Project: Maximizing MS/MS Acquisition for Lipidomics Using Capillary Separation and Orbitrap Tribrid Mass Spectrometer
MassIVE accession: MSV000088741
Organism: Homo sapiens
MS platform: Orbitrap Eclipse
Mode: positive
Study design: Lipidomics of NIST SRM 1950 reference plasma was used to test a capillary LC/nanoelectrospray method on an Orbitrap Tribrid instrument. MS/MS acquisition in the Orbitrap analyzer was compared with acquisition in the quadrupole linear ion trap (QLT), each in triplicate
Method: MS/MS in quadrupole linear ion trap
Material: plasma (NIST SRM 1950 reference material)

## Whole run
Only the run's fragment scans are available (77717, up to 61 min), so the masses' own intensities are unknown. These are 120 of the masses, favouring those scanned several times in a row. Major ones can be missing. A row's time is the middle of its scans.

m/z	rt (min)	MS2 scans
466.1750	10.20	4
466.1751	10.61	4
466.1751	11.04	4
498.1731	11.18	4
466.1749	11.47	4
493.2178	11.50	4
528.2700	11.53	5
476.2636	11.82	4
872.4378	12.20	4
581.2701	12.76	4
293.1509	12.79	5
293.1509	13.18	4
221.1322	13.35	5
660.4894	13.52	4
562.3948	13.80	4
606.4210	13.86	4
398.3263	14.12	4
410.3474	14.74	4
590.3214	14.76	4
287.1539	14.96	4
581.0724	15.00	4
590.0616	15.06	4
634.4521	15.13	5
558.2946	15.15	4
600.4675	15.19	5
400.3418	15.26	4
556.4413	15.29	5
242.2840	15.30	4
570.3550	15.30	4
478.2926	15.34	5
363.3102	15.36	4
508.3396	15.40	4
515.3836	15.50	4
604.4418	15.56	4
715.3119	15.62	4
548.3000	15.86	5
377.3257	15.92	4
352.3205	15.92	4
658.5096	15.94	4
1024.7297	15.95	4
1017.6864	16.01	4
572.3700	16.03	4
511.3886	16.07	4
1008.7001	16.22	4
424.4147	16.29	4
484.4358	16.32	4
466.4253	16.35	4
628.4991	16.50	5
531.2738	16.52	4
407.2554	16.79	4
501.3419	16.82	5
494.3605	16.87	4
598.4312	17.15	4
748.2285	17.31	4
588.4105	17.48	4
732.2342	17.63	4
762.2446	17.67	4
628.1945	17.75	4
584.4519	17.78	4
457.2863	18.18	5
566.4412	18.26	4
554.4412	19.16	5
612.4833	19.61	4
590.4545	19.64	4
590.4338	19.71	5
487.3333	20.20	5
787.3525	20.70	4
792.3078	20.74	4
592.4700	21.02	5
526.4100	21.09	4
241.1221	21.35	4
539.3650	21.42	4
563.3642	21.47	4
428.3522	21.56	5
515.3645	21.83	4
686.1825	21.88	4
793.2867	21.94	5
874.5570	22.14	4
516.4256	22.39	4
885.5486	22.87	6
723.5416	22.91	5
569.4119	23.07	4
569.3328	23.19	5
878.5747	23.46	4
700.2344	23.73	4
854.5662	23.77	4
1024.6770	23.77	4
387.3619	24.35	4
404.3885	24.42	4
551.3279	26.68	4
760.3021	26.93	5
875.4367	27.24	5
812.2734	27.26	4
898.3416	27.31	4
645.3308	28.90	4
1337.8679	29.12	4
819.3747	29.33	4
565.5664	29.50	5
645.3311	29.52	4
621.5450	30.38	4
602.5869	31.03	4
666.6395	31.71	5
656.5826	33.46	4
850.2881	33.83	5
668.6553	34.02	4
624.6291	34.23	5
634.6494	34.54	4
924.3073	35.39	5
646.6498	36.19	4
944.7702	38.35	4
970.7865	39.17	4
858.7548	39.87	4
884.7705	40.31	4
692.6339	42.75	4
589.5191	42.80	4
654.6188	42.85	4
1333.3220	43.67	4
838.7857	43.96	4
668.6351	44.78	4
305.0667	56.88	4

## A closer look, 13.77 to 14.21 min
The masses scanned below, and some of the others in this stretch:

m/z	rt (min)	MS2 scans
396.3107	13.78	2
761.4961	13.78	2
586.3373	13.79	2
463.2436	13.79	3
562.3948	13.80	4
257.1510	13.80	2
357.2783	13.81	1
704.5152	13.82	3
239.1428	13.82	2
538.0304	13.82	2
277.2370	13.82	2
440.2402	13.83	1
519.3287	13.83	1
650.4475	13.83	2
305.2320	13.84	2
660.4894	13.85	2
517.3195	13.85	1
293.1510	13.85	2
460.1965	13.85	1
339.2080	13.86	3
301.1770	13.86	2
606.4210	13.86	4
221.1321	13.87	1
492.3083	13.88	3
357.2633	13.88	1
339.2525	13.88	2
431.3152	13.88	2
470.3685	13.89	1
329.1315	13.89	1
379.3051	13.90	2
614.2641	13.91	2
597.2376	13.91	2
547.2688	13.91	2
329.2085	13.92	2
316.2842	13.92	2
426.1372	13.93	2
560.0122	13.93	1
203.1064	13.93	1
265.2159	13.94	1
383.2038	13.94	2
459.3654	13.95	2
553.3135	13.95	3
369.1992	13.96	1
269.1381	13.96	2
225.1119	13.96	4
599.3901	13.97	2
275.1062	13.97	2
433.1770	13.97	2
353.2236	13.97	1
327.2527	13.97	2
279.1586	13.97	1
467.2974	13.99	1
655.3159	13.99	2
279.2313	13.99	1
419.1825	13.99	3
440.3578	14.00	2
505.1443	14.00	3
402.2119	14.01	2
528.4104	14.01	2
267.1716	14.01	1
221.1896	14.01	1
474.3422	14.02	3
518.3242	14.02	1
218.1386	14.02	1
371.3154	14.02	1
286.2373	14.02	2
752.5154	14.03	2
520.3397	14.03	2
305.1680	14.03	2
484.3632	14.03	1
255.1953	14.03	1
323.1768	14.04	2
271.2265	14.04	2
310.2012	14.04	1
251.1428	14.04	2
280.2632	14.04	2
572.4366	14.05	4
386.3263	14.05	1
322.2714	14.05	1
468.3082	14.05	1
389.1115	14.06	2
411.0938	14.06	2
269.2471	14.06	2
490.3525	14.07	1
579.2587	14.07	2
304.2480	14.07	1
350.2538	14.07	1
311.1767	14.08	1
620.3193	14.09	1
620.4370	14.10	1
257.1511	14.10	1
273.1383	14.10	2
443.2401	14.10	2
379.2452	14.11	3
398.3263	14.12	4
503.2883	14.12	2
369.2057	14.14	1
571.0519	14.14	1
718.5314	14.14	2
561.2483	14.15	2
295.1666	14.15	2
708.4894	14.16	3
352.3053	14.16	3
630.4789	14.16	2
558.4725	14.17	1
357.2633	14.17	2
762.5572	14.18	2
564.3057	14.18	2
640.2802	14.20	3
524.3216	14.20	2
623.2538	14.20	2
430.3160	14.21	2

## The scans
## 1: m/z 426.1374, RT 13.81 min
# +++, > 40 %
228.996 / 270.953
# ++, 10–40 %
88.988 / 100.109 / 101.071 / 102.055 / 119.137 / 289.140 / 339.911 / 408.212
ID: Formula: undetermined. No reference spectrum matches.

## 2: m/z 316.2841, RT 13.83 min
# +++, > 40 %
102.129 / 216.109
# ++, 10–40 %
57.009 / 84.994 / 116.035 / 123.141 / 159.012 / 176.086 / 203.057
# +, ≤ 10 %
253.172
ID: Tentative composition C18H38NO3+. This scan alone may not settle the call.

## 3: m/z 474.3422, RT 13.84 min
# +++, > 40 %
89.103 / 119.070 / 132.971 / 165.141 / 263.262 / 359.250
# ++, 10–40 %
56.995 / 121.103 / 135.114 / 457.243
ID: Formula: undetermined. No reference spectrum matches.

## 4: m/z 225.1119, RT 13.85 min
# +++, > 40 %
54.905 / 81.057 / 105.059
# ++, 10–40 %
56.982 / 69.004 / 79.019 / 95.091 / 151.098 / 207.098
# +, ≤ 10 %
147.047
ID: Composition C12H17O4+; not identified further. This scan alone may not settle the call.

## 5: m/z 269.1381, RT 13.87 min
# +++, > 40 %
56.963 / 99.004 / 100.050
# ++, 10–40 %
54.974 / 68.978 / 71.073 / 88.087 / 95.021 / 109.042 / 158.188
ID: Tentative composition C14H21O5+. This ion alone may not settle the call. Some main peaks are unassigned, so the spectrum may be mixed.

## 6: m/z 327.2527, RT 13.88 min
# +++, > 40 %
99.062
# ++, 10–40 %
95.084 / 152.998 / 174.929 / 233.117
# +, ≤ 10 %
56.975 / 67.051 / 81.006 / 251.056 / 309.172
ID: Tentative composition C19H35O4+. This spectrum alone may not be enough to confirm it.

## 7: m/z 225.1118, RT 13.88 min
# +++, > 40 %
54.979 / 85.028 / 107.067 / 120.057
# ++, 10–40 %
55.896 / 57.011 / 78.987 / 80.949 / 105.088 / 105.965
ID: Tentative composition C12H17O4+. Some main peaks are unassigned, so the spectrum may be mixed.

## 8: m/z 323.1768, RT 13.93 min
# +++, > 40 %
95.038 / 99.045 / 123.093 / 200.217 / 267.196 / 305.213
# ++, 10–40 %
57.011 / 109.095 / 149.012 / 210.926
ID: Formula: undetermined. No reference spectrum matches.

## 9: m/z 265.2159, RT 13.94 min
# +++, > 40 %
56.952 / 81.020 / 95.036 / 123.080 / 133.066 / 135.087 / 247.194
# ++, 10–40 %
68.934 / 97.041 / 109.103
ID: Formula: undetermined. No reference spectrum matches.

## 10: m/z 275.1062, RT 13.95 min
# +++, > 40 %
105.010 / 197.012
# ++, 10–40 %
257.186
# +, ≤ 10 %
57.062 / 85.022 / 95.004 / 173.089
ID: Composition C19H15O2+; not identified further. This scan alone may not settle the call. Some main peaks are unassigned, so the spectrum may be mixed.

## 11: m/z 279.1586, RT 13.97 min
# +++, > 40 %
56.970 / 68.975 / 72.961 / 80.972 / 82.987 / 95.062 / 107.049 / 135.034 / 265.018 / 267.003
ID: Formula: undetermined. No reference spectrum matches.

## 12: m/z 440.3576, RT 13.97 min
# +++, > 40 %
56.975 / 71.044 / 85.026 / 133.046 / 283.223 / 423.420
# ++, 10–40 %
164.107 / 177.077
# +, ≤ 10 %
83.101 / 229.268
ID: Tentative composition C22H50NO7+. This scan alone may not settle the call. Some main peaks are unassigned, so the spectrum may be mixed.

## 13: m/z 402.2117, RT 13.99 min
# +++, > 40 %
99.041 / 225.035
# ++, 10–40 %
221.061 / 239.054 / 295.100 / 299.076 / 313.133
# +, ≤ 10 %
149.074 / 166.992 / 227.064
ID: Reads as siloxane background ion. This scan alone may not settle the call. Estimated probability 0.93.

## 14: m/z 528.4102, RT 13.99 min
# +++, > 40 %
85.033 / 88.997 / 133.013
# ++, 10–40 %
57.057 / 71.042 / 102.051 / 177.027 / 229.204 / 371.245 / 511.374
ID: Composition C26H58NO9+; not identified further. This scan alone may not settle the call.

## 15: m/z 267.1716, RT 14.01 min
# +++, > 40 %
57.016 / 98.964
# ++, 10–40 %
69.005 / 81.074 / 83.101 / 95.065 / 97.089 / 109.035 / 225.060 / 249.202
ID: Formula: undetermined. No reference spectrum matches.

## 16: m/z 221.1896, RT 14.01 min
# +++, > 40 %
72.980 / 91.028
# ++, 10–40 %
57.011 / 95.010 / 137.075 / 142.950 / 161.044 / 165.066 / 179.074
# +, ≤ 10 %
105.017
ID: Formula: undetermined. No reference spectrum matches.

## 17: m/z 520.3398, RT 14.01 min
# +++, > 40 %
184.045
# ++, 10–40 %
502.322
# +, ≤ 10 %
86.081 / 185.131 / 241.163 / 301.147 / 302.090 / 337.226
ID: Tentative composition C26H51NO7P+.

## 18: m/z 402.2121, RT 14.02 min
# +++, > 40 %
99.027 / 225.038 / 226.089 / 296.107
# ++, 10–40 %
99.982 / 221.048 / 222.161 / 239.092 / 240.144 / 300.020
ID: Reads as siloxane background ion. This scan alone may not settle the call. Estimated probability 0.93.

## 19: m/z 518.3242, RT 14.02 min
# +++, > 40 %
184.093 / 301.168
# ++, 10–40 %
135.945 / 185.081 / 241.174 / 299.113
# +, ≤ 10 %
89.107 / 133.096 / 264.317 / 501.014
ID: Tentative composition C26H49NO7P+. This scan alone may not settle the call.

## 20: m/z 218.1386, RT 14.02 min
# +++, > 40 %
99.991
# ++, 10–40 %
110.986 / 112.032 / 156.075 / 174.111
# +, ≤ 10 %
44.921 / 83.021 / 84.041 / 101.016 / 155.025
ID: Tentative composition C10H20NO4+. Some main peaks are unassigned, so the spectrum may be mixed.

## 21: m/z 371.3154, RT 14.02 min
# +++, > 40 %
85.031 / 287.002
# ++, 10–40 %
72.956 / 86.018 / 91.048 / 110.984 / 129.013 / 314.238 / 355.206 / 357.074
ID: Tentative composition C22H43O4+. This scan alone may not settle the call. Some main peaks are unassigned, so the spectrum may be mixed.

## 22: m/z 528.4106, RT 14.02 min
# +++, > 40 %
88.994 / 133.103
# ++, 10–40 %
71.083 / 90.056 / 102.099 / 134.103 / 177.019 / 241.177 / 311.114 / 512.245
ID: Composition C26H58NO9+; not identified further. This scan alone may not settle the call. Some main peaks are unassigned, so the spectrum may be mixed.

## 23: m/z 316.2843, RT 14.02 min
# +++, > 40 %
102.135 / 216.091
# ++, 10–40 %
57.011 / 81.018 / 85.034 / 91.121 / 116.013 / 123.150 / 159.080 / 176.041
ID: Tentative composition C18H38NO3+. This scan alone may not settle the call. Some main peaks are unassigned, so the spectrum may be mixed.

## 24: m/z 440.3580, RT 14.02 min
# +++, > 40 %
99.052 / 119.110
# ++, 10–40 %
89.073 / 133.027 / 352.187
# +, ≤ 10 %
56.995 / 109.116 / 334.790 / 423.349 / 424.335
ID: Composition C22H50NO7+; not identified further. This scan alone may not settle the call.

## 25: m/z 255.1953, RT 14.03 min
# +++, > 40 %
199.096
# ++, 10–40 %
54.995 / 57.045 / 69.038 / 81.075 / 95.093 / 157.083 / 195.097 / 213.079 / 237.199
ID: Formula: undetermined. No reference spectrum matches.

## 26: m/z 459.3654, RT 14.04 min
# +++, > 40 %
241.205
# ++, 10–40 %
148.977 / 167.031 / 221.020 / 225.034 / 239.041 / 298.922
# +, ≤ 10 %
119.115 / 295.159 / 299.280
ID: Reads as siloxane background ion. This scan alone may not settle the call. Estimated probability 0.93.

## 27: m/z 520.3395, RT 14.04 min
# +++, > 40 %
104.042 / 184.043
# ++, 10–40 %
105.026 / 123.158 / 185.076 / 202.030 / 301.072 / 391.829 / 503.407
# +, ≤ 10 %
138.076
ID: Tentative composition C26H51NO7P+. This scan alone may not settle the call. Some main peaks are unassigned, so the spectrum may be mixed.

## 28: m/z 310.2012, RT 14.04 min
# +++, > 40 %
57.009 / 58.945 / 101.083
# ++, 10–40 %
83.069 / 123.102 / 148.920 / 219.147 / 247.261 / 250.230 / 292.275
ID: Composition C17H28NO4+; not identified further. Some main peaks are unassigned, so the spectrum may be mixed.

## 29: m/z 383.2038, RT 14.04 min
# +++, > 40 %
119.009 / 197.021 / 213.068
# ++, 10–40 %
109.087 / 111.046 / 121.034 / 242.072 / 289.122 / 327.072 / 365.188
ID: Composition C18H32NaO7+; not identified further. This scan alone may not settle the call.

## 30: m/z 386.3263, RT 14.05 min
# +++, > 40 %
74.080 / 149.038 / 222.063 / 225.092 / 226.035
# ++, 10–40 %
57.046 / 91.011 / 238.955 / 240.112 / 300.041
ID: Tentative composition C22H44NO4+. Some main peaks are unassigned, so the spectrum may be mixed.

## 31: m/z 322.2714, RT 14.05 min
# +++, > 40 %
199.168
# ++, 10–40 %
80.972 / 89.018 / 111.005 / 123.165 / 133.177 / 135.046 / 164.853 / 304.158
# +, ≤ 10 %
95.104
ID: Tentative composition C18H37NNaO2+. This ion alone may not settle the call.

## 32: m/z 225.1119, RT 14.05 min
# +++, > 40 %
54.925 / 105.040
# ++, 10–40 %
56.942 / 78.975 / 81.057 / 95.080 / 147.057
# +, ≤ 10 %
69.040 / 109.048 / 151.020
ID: Composition C12H17O4+; not identified further. This scan alone may not settle the call. Some main peaks are unassigned, so the spectrum may be mixed.

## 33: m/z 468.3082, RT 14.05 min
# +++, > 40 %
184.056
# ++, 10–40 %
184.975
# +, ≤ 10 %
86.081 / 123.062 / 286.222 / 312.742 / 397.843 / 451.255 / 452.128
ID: Composition C22H47NO7P+; not identified further. This scan alone may not settle the call.

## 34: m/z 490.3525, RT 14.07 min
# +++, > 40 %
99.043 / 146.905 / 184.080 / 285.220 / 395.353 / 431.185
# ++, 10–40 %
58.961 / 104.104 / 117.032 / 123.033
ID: Tentative composition C29H48NO5+.

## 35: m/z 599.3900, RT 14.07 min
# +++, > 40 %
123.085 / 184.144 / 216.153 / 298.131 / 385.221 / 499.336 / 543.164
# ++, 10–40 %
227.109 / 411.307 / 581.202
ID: Formula: undetermined. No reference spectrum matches.

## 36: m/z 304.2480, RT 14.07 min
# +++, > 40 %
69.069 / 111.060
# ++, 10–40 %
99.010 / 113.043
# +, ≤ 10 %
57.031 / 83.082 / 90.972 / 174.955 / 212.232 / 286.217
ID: Tentative composition C16H34NO4+. Some main peaks are unassigned, so the spectrum may be mixed.

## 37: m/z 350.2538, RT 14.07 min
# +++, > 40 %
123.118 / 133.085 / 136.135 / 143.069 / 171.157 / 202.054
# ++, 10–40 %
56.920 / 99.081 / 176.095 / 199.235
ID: Formula: undetermined. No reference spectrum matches.

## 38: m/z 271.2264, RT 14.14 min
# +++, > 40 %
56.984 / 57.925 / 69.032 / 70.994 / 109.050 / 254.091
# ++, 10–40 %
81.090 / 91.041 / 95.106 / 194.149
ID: Formula: undetermined. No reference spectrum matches.

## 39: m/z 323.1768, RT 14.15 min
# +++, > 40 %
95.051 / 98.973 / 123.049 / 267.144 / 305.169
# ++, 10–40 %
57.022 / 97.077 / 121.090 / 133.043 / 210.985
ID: Formula: undetermined. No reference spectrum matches.

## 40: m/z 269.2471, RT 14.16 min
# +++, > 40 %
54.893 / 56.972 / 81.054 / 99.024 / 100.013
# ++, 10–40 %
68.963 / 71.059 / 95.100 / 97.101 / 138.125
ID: Tentative composition C17H33O2+. This scan alone may not settle the call. Some main peaks are unassigned, so the spectrum may be mixed.

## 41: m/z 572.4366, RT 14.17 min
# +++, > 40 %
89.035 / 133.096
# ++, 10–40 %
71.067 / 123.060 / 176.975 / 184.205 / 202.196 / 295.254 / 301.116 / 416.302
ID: Formula: undetermined. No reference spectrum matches.

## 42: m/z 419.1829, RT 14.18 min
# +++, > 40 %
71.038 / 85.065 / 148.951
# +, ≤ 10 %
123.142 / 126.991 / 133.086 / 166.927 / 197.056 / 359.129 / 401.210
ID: Composition C24H28NaO5+; not identified further. This ion alone may not settle the call. Some main peaks are unassigned, so the spectrum may be mixed.

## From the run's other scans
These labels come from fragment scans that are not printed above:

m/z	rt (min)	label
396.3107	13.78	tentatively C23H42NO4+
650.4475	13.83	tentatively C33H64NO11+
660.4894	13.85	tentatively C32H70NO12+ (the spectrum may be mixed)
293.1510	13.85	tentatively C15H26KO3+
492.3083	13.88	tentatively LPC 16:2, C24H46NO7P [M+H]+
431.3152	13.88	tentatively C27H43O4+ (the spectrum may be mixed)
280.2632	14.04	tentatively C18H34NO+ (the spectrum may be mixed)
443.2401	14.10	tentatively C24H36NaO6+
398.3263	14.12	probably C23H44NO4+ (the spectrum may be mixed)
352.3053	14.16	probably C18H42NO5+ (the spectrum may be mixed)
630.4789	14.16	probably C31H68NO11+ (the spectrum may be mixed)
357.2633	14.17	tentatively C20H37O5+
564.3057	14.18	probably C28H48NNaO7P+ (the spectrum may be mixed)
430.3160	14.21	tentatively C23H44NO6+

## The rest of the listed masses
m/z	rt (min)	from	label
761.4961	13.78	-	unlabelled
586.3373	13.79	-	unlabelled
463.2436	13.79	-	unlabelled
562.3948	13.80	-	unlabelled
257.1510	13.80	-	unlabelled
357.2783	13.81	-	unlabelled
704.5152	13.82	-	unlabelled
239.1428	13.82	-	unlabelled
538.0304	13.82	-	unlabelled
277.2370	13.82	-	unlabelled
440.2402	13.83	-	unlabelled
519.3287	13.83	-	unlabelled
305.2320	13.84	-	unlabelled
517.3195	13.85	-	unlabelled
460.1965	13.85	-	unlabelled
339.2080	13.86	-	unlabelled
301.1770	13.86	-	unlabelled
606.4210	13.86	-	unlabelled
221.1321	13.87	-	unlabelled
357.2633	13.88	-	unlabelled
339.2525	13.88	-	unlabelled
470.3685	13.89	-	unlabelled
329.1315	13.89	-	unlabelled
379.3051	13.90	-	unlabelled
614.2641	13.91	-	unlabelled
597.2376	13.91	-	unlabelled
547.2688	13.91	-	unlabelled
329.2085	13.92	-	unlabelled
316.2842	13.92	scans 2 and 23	tentatively C18H38NO3+
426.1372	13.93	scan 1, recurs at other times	unlabelled (perhaps background, or a peak's tail)
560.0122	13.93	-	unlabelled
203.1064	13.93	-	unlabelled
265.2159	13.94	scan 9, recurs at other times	unlabelled (perhaps background, or a peak's tail)
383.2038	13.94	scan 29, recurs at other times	probably C18H32NaO7+ (perhaps background, or a peak's tail)
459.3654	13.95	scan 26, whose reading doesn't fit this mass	unlabelled
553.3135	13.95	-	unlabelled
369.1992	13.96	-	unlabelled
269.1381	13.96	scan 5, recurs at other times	tentatively C14H21O5+ (the spectrum may be mixed) (perhaps background, or a peak's tail)
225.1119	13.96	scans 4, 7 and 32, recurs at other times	probably C12H17O4+ (perhaps background, or a peak's tail)
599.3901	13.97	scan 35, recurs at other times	unlabelled (perhaps background, or a peak's tail)
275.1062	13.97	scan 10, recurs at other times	probably C19H15O2+ (the spectrum may be mixed) (perhaps background, or a peak's tail)
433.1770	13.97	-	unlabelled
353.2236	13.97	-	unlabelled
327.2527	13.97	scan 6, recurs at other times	tentatively C19H35O4+ (perhaps background, or a peak's tail)
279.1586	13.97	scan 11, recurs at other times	unlabelled (perhaps background, or a peak's tail)
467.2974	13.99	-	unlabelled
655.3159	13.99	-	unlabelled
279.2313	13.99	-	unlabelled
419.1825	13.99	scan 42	probably C24H28NaO5+ (the spectrum may be mixed)
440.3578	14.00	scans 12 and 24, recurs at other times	tentatively C22H50NO7+ (the spectrum may be mixed) (perhaps background, or a peak's tail)
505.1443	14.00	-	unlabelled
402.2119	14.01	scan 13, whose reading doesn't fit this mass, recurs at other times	unlabelled (perhaps background, or a peak's tail)
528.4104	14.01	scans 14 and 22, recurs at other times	probably C26H58NO9+ (perhaps background, or a peak's tail)
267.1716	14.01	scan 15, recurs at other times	unlabelled (perhaps background, or a peak's tail)
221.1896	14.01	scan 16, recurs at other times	unlabelled (perhaps background, or a peak's tail)
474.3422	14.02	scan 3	unlabelled
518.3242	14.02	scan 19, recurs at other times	tentatively C26H49NO7P+ (perhaps background, or a peak's tail)
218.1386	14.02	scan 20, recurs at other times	tentatively C10H20NO4+ (the spectrum may be mixed) (perhaps background, or a peak's tail)
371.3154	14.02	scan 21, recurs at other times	tentatively C22H43O4+ (the spectrum may be mixed) (perhaps background, or a peak's tail)
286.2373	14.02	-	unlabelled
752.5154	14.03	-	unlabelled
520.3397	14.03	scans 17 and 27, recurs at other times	tentatively C26H51NO7P+ (perhaps background, or a peak's tail)
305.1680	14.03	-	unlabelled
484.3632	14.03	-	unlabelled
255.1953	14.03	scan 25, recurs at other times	unlabelled (perhaps background, or a peak's tail)
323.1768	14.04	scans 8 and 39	unlabelled
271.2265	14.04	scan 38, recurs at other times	unlabelled (perhaps background, or a peak's tail)
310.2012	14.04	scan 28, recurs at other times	probably C17H28NO4+ (the spectrum may be mixed) (perhaps background, or a peak's tail)
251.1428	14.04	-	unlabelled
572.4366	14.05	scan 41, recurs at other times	unlabelled (perhaps background, or a peak's tail)
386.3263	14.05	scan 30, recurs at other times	tentatively C22H44NO4+ (the spectrum may be mixed) (perhaps background, or a peak's tail)
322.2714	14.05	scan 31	tentatively C18H37NNaO2+
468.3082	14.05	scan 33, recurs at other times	probably C22H47NO7P+ (perhaps background, or a peak's tail)
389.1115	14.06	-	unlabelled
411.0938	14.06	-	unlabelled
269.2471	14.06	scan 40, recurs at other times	tentatively C17H33O2+ (the spectrum may be mixed) (perhaps background, or a peak's tail)
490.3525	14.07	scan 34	tentatively C29H48NO5+
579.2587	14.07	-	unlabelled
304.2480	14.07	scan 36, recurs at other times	tentatively C16H34NO4+ (the spectrum may be mixed) (perhaps background, or a peak's tail)
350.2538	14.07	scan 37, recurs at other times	unlabelled (perhaps background, or a peak's tail)
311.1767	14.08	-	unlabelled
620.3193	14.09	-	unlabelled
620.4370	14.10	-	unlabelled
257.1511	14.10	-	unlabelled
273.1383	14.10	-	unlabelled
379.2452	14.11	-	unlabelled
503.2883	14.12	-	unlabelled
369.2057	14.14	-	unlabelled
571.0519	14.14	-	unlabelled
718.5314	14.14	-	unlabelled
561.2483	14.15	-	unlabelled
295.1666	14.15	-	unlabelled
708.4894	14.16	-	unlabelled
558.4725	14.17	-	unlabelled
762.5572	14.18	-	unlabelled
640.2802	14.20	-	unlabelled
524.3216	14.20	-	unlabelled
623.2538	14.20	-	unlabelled